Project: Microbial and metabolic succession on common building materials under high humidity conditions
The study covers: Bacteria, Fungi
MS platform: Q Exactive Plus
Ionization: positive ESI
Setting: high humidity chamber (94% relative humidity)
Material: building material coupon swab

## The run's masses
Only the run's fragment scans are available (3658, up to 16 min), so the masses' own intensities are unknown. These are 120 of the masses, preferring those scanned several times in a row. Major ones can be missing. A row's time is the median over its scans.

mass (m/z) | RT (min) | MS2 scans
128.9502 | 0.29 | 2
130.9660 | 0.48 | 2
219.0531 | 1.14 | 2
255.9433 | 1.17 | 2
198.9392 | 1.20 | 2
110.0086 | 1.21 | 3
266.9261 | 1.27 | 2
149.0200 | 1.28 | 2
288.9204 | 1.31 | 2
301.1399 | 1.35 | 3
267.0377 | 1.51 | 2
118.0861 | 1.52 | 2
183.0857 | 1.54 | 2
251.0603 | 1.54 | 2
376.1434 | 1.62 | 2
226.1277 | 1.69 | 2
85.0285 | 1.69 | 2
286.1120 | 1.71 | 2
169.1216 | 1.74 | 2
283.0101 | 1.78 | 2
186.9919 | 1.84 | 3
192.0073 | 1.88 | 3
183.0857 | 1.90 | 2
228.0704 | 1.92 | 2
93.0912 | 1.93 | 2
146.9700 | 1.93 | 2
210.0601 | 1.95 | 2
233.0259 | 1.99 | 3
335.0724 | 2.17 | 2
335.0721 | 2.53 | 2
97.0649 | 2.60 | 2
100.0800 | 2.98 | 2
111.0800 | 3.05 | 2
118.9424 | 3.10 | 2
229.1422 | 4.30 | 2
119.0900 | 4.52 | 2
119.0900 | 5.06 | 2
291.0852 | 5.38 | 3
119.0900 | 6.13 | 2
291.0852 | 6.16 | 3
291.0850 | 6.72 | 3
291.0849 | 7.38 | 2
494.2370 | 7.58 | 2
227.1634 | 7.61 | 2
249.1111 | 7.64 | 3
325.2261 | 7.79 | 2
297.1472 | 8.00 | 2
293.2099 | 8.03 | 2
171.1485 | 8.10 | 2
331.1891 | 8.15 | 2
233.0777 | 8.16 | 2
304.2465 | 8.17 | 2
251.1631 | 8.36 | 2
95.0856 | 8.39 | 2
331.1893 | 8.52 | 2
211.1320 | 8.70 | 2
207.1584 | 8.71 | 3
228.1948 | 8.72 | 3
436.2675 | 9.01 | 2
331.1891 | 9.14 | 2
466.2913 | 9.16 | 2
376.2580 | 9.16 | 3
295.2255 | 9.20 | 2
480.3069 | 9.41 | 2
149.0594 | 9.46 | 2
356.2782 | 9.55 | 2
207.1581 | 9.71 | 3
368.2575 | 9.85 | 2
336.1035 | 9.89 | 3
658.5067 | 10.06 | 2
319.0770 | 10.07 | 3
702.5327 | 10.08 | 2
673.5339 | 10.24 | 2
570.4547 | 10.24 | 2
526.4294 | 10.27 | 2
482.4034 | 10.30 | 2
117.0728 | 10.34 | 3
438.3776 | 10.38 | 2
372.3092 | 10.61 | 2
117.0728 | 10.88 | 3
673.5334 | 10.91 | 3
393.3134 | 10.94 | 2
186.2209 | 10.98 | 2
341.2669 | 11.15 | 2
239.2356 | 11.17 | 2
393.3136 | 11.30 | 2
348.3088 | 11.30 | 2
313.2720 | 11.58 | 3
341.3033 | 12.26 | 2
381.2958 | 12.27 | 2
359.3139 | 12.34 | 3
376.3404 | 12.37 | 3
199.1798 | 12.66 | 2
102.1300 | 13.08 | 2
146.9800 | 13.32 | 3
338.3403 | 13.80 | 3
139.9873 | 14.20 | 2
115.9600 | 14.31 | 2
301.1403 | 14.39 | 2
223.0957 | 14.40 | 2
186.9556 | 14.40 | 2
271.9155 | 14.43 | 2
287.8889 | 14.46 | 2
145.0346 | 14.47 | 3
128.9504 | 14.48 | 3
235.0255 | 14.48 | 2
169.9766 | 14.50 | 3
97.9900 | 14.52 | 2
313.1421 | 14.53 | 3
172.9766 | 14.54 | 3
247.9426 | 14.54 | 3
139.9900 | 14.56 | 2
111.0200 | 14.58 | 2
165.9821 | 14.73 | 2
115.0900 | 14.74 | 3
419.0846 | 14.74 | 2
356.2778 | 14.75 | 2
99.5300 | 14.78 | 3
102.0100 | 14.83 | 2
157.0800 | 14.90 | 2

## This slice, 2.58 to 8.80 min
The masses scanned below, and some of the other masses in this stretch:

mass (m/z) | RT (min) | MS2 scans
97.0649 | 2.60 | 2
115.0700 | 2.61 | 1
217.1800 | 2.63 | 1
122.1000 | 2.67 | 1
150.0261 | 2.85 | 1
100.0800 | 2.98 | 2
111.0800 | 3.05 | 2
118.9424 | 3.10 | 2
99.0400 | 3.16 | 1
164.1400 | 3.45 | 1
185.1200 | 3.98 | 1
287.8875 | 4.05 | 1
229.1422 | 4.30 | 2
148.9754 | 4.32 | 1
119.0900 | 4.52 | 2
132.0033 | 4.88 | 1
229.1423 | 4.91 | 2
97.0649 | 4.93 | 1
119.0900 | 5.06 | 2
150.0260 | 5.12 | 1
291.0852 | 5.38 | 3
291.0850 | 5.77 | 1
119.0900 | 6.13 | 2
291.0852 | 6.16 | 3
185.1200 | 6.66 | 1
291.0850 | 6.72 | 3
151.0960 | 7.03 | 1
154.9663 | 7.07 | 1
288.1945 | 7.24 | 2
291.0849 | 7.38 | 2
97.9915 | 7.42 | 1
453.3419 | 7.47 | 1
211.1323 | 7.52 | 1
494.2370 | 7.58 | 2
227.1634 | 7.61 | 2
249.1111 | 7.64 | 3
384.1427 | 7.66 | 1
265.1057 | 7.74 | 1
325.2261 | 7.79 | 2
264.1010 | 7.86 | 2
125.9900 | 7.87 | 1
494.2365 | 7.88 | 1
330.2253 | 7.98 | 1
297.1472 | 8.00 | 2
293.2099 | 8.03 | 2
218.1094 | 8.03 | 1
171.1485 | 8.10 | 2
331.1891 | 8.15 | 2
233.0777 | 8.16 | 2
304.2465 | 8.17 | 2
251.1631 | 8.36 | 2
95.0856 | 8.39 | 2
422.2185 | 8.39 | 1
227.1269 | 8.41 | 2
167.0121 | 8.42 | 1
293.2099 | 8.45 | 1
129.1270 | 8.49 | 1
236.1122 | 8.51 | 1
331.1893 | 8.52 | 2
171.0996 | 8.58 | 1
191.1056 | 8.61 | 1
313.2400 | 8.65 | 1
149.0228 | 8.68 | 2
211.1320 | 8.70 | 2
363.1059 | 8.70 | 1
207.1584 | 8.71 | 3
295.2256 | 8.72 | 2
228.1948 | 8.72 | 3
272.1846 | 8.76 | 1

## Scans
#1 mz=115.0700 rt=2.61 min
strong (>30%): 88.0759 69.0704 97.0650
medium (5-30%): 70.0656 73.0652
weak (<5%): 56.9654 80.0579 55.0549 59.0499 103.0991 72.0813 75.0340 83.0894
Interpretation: No confident formula. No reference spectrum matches.

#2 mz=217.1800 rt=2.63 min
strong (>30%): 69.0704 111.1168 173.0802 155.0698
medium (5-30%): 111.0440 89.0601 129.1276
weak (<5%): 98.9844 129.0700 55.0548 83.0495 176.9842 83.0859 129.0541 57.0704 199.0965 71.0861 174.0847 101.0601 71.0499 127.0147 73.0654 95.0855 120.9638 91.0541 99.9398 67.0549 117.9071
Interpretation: C12H25O3+; most likely C12H24O3 as [M+H]+. No structure assigned. (p = 0.78).
Chance of each structure for C12H24O3 [M+H]+:
  CC(C)C(=O)OCC(C)(C)C(O)C(C)C, p=0.27
  (1-hydroxy-2,2,4-trimethylpentan-3-yl) 2-methylpropanoate, CC(C)C(=O)OC(C(C)C)C(C)(C)CO, p=0.05
  3-hydroxy-2,4,4-trimethylpentyl 2-methylpropanoate, CC(C)C(=O)OCC(C)C(O)C(C)(C)C, p=0.03
  other, p=0.65
Fragment ions:
  m/z 129.1276 C8H17O+ loss of C4H8O2
  m/z 111.1168 C8H15+
  m/z 83.0859 C6H11+
  m/z 83.0495 C5H7O+
  m/z 69.0704 C5H9+
  m/z 55.0548 C4H7+

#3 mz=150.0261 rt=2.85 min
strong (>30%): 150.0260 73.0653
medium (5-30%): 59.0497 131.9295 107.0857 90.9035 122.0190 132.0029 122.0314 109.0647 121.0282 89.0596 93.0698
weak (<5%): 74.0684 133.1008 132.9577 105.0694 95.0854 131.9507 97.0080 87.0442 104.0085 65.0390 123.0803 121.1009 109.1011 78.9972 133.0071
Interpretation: The ion is C8H5O3+. What was isolated is the M+1 isotope of that ion.

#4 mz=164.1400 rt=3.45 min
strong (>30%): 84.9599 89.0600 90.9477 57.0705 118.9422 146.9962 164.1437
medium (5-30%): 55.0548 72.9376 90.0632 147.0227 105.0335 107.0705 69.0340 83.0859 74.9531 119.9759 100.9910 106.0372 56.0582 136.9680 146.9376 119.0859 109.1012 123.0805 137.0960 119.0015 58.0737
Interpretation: Ion formula probably C11H18N+. Some main peaks are unassigned, so the spectrum may be mixed.

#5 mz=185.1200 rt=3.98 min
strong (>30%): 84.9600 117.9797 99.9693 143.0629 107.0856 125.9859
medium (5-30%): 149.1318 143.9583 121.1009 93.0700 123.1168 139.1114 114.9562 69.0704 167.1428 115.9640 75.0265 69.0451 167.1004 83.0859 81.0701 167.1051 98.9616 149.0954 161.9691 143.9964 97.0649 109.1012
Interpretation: No confident formula. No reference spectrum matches.

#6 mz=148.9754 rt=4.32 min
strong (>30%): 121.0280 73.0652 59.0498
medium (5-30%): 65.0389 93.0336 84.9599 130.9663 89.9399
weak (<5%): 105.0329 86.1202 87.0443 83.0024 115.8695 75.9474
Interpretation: No confident formula. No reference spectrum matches.

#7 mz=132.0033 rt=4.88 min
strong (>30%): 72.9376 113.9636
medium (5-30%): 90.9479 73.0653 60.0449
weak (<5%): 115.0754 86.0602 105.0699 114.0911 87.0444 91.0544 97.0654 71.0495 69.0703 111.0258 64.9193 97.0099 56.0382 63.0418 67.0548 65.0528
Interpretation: No confident formula. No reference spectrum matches.

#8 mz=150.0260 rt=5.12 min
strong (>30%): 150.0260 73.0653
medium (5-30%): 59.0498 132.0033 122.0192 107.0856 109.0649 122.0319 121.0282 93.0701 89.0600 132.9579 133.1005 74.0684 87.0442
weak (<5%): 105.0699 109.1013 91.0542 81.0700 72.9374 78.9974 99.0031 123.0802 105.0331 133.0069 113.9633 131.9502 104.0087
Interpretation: The ion is C8H5O3+. What was isolated is the M+1 isotope of that ion.

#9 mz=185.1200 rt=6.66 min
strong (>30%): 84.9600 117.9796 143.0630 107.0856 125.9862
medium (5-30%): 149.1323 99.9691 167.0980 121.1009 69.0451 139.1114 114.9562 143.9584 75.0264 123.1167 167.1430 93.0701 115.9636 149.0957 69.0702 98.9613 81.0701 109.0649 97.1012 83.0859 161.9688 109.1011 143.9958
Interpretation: No confident formula. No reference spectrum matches.

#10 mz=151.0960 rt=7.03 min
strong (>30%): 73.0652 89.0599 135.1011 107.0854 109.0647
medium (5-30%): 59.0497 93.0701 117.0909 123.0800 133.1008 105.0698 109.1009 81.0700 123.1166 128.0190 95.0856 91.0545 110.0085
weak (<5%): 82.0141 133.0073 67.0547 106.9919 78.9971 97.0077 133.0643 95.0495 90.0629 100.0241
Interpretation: C6H15O4+; most likely C6H14O4 as [M+H]+. No structure assigned.

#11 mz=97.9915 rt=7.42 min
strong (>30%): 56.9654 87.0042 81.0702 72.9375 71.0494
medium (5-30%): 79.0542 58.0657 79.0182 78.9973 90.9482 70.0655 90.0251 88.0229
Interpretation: No confident formula. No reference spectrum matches.

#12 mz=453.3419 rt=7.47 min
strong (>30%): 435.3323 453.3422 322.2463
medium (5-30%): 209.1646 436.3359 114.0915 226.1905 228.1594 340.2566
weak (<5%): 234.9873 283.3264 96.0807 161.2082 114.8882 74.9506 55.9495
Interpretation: Tentatively O=C1CCCCCNC(=O)CCCCCNC(=O)CCCCCNC(=O)CCCCCN1 (C24H44N4O4, [M+H]+). (p = 0.64).
Chance of each structure for C24H44N4O4 [M+H]+:
  O=C1CCCCCNC(=O)CCCCCNC(=O)CCCCCNC(=O)CCCCCN1, p=0.64
  other, p=0.36
Fragment ions:
  m/z 453.3422 C24H45N4O4+ precursor
  m/z 435.3323 C24H43N4O3+ loss of H2O
  m/z 340.2566 C18H34N3O3+
  m/z 322.2463 C18H32N3O2+
  m/z 228.1594 C12H22NO3+
  m/z 226.1905 C12H24N3O+
  m/z 209.1646 C12H21N2O+
  m/z 114.0915 C6H12NO+
  m/z 96.0807 C6H10N+

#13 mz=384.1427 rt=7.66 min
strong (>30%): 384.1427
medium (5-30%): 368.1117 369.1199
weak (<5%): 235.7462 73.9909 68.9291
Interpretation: Ion formula probably C21H22NO6+. (p = 0.50).
Chance of each structure for C21H21NO6 [M+H]+:
  COc1c(O)cc(O)c2c(=O)cc(-c3ccc(N4CCC(O)CC4)cc3)oc12, p=0.12
  other, p=0.88
Fragment ions:
  m/z 384.1427 C21H22NO6+ precursor
  m/z 369.1199 C20H19NO6+•
  m/z 368.1117 C20H18NO6+ loss of CH4

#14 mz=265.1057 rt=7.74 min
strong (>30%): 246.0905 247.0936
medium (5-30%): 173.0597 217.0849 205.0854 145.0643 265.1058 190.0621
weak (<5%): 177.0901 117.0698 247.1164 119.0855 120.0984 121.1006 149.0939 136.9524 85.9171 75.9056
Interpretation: Ion formula probably C14H17O5+. The call may need more than this one scan.

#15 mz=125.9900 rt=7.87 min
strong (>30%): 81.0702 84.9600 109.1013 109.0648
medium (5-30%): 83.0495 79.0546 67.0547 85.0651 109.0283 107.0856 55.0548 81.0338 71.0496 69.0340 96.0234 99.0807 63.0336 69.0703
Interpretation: No confident formula. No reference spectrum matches.

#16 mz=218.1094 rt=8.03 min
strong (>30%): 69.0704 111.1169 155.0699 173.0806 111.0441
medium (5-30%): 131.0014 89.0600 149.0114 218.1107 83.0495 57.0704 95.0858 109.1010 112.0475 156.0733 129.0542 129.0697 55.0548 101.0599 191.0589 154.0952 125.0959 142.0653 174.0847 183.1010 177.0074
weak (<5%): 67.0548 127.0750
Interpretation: Ion formula probably C10H17O5+. What was isolated is the M+1 isotope of that ion. (p = 0.76)

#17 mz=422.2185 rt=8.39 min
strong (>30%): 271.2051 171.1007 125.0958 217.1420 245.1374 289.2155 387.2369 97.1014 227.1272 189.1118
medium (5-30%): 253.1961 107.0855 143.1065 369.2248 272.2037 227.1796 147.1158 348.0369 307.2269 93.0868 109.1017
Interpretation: Fragments with one fitting formula: 109.1017 C8H13+, 107.0855 C8H11+, 97.1014 C7H13+. Candidate ion formulas, none certain: C22H32NO7+ 0.13. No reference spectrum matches.

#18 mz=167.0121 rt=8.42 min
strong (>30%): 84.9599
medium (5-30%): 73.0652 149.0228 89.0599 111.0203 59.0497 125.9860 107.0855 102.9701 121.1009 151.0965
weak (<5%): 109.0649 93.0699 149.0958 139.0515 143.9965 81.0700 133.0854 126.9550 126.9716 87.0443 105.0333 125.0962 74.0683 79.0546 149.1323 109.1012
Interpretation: Fragments with one fitting formula: 59.0497 C3H7O+. No confident formula. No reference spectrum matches.

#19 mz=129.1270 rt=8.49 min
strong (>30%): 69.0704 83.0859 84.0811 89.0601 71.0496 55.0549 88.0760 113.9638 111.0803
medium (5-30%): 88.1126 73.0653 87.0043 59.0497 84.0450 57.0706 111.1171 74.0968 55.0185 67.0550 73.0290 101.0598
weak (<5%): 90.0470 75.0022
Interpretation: Neutral losses: C2H6O to 83.0859, C4H8 to 73.0653. Fragments with one fitting formula: 111.1171 C8H15+, 88.1126 C5H14N+, 84.0811 C5H10N+, 83.0859 C6H11+, 74.0968 C4H12N+, 73.0653 C4H9O+, 71.0496 C4H7O+, 69.0704 C5H9+, 59.0497 C3H7O+, 57.0706 C4H9+, 55.0549 C4H7+. Often a marker: 84.0811 (lysine or pipecolate immonium); isomers are possible. No confident formula. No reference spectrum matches.

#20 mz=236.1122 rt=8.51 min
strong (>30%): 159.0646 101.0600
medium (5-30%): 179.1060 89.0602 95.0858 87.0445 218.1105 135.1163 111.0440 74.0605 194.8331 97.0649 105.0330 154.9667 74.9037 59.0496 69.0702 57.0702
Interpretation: [M+NH4]+ of C9H14O6, probably triacetin, CC(=O)OCC(COC(C)=O)OC(C)=O. (p = 0.71).
Chance of each structure for C9H14O6 [M+NH4]+:
  triacetin, CC(=O)OCC(COC(C)=O)OC(C)=O, p=0.71
  1,1-diacetyloxypropan-2-yl acetate, CC(=O)OC(C)C(OC(C)=O)OC(C)=O, p=0.06
  other, p=0.23
Fragment ions:
  m/z 159.0646 C7H11O4+ loss of C2H7NO2
  m/z 111.0440 C6H7O2+
  m/z 105.0330 C7H5O+
  m/z 101.0600 C5H9O2+
  m/z 97.0649 C6H9O+
  m/z 95.0858 C7H11+
  m/z 89.0602 C4H9O2+
  m/z 87.0445 C4H7O2+
  m/z 69.0702 C5H9+
  m/z 59.0496 C3H7O+
  m/z 57.0702 C4H9+

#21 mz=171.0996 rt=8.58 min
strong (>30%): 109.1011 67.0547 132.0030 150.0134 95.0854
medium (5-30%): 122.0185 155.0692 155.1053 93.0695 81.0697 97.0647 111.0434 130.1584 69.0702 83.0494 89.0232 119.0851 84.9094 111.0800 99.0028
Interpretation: Ion formula probably C9H15O3+. This scan alone may not settle the call. (p = 0.71).
Chance of each structure for C9H14O3 [M+H]+:
  4-hydroxybut-2-enyl 2-methylbut-2-enoate, CC=C(C)C(=O)OCC=CCO, p=0.12
  Myrotheciumone A, CC1C2CC(=O)OC2CC1(C)O, p=0.03
  other, p=0.85
Fragment ions:
  m/z 155.0692 C8H11O3+ loss of CH4
  m/z 111.0800 C7H11O+ loss of C2H4O2
  m/z 111.0434 C6H7O2+ loss of C3H8O
  m/z 109.1011 C8H13+ loss of CH2O3
  m/z 97.0647 C6H9O+ loss of C3H6O2
  m/z 95.0854 C7H11+ loss of C2H4O3
  m/z 93.0695 C7H9+ loss of C2H6O3
  m/z 89.0232 C3H5O3+ loss of C6H10
  m/z 83.0494 C5H7O+ loss of C4H8O2
  m/z 81.0697 C6H9+ loss of C3H6O3
  m/z 69.0702 C5H9+
  m/z 67.0547 C5H7+

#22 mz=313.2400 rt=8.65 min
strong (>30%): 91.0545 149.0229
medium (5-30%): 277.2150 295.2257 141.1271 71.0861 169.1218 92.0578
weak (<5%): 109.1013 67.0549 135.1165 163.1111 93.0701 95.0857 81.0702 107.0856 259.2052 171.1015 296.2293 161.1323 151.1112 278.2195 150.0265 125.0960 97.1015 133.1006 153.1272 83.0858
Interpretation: Fragments with one fitting formula: 91.0545 C7H7+, 71.0861 C5H11+. Often a marker: 91.0545 (benzyl or tropylium); isomers are possible. No confident formula. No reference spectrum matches.

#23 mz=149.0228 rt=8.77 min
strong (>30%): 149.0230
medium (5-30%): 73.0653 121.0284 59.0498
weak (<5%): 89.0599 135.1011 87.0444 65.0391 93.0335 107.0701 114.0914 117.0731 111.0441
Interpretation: The ion is C8H5O3+.

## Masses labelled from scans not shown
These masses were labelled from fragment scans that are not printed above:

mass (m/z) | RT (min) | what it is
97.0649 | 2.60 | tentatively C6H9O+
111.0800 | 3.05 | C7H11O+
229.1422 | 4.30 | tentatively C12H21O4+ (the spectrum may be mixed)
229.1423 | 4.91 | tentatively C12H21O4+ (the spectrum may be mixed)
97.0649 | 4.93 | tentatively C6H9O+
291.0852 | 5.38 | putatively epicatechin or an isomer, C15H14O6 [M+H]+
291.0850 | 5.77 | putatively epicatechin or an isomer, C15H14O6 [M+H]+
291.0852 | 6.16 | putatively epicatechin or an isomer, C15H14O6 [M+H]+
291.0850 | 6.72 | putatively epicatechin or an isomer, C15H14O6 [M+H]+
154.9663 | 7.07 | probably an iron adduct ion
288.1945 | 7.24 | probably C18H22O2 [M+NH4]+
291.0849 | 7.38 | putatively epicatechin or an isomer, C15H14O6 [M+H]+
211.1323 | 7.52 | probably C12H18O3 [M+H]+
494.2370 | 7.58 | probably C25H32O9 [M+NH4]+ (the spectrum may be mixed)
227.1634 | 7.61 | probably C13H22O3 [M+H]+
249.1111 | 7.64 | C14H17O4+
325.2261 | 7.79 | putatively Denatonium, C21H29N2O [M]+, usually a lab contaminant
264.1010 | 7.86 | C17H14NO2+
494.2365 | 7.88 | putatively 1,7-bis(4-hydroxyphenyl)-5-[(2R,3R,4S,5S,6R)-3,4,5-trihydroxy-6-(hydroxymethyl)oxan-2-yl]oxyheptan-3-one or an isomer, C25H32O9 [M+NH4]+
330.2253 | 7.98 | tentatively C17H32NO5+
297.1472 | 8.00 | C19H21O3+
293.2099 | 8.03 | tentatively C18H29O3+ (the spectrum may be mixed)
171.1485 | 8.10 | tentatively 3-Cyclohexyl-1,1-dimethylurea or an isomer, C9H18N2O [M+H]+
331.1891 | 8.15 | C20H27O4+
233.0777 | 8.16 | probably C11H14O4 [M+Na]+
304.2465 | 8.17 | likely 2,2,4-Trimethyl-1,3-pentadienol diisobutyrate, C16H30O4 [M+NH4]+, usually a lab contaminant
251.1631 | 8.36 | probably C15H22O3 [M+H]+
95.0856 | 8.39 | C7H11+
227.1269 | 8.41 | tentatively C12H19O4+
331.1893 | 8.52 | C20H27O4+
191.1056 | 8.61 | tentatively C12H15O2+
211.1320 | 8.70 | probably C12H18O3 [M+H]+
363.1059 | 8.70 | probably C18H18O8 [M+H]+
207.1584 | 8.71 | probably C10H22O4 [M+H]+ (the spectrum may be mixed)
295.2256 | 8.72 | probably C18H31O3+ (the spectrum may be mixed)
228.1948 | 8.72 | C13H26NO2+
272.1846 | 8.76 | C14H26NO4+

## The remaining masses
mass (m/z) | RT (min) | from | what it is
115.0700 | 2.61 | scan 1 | unknown
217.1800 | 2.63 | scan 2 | probably C12H24O3 [M+H]+
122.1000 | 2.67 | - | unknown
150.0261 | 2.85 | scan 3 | perhaps an isotope peak of C8H5O3+
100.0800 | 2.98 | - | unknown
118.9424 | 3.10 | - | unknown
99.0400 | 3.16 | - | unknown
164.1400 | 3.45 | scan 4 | tentatively C11H18N+ (the spectrum may be mixed)
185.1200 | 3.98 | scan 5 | unknown
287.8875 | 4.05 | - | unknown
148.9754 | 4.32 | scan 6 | unknown
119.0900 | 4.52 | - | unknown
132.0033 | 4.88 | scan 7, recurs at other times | unknown (perhaps background, or a peak's tail)
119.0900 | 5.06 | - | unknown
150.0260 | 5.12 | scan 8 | perhaps an isotope peak of C8H5O3+
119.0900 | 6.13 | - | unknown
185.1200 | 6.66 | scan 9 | unknown
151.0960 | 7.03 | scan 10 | probably C6H14O4 [M+H]+
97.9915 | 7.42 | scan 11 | unknown
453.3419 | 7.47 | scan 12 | tentatively O=C1CCCCCNC(=O)CCCCCNC(=O)CCCCCNC(=O)CCCCCN1, C24H44N4O4 [M+H]+, usually a lab contaminant
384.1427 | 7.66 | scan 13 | tentatively C21H22NO6+
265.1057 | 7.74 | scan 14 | tentatively C14H17O5+
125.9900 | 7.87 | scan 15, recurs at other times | unknown (perhaps background, or a peak's tail)
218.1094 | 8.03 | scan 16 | perhaps an isotope peak of C10H17O5+
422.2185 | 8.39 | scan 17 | unknown
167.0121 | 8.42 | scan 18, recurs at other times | unknown (perhaps background, or a peak's tail)
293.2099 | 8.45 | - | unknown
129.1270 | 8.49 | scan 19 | unknown
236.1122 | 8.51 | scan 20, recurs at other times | likely triacetin, C9H14O6 [M+NH4]+ (perhaps background, or a peak's tail)
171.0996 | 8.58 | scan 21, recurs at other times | tentatively C9H15O3+ (perhaps background, or a peak's tail)
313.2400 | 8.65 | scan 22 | unknown
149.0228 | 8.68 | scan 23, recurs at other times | probably C8H5O3+ (perhaps background, or a peak's tail)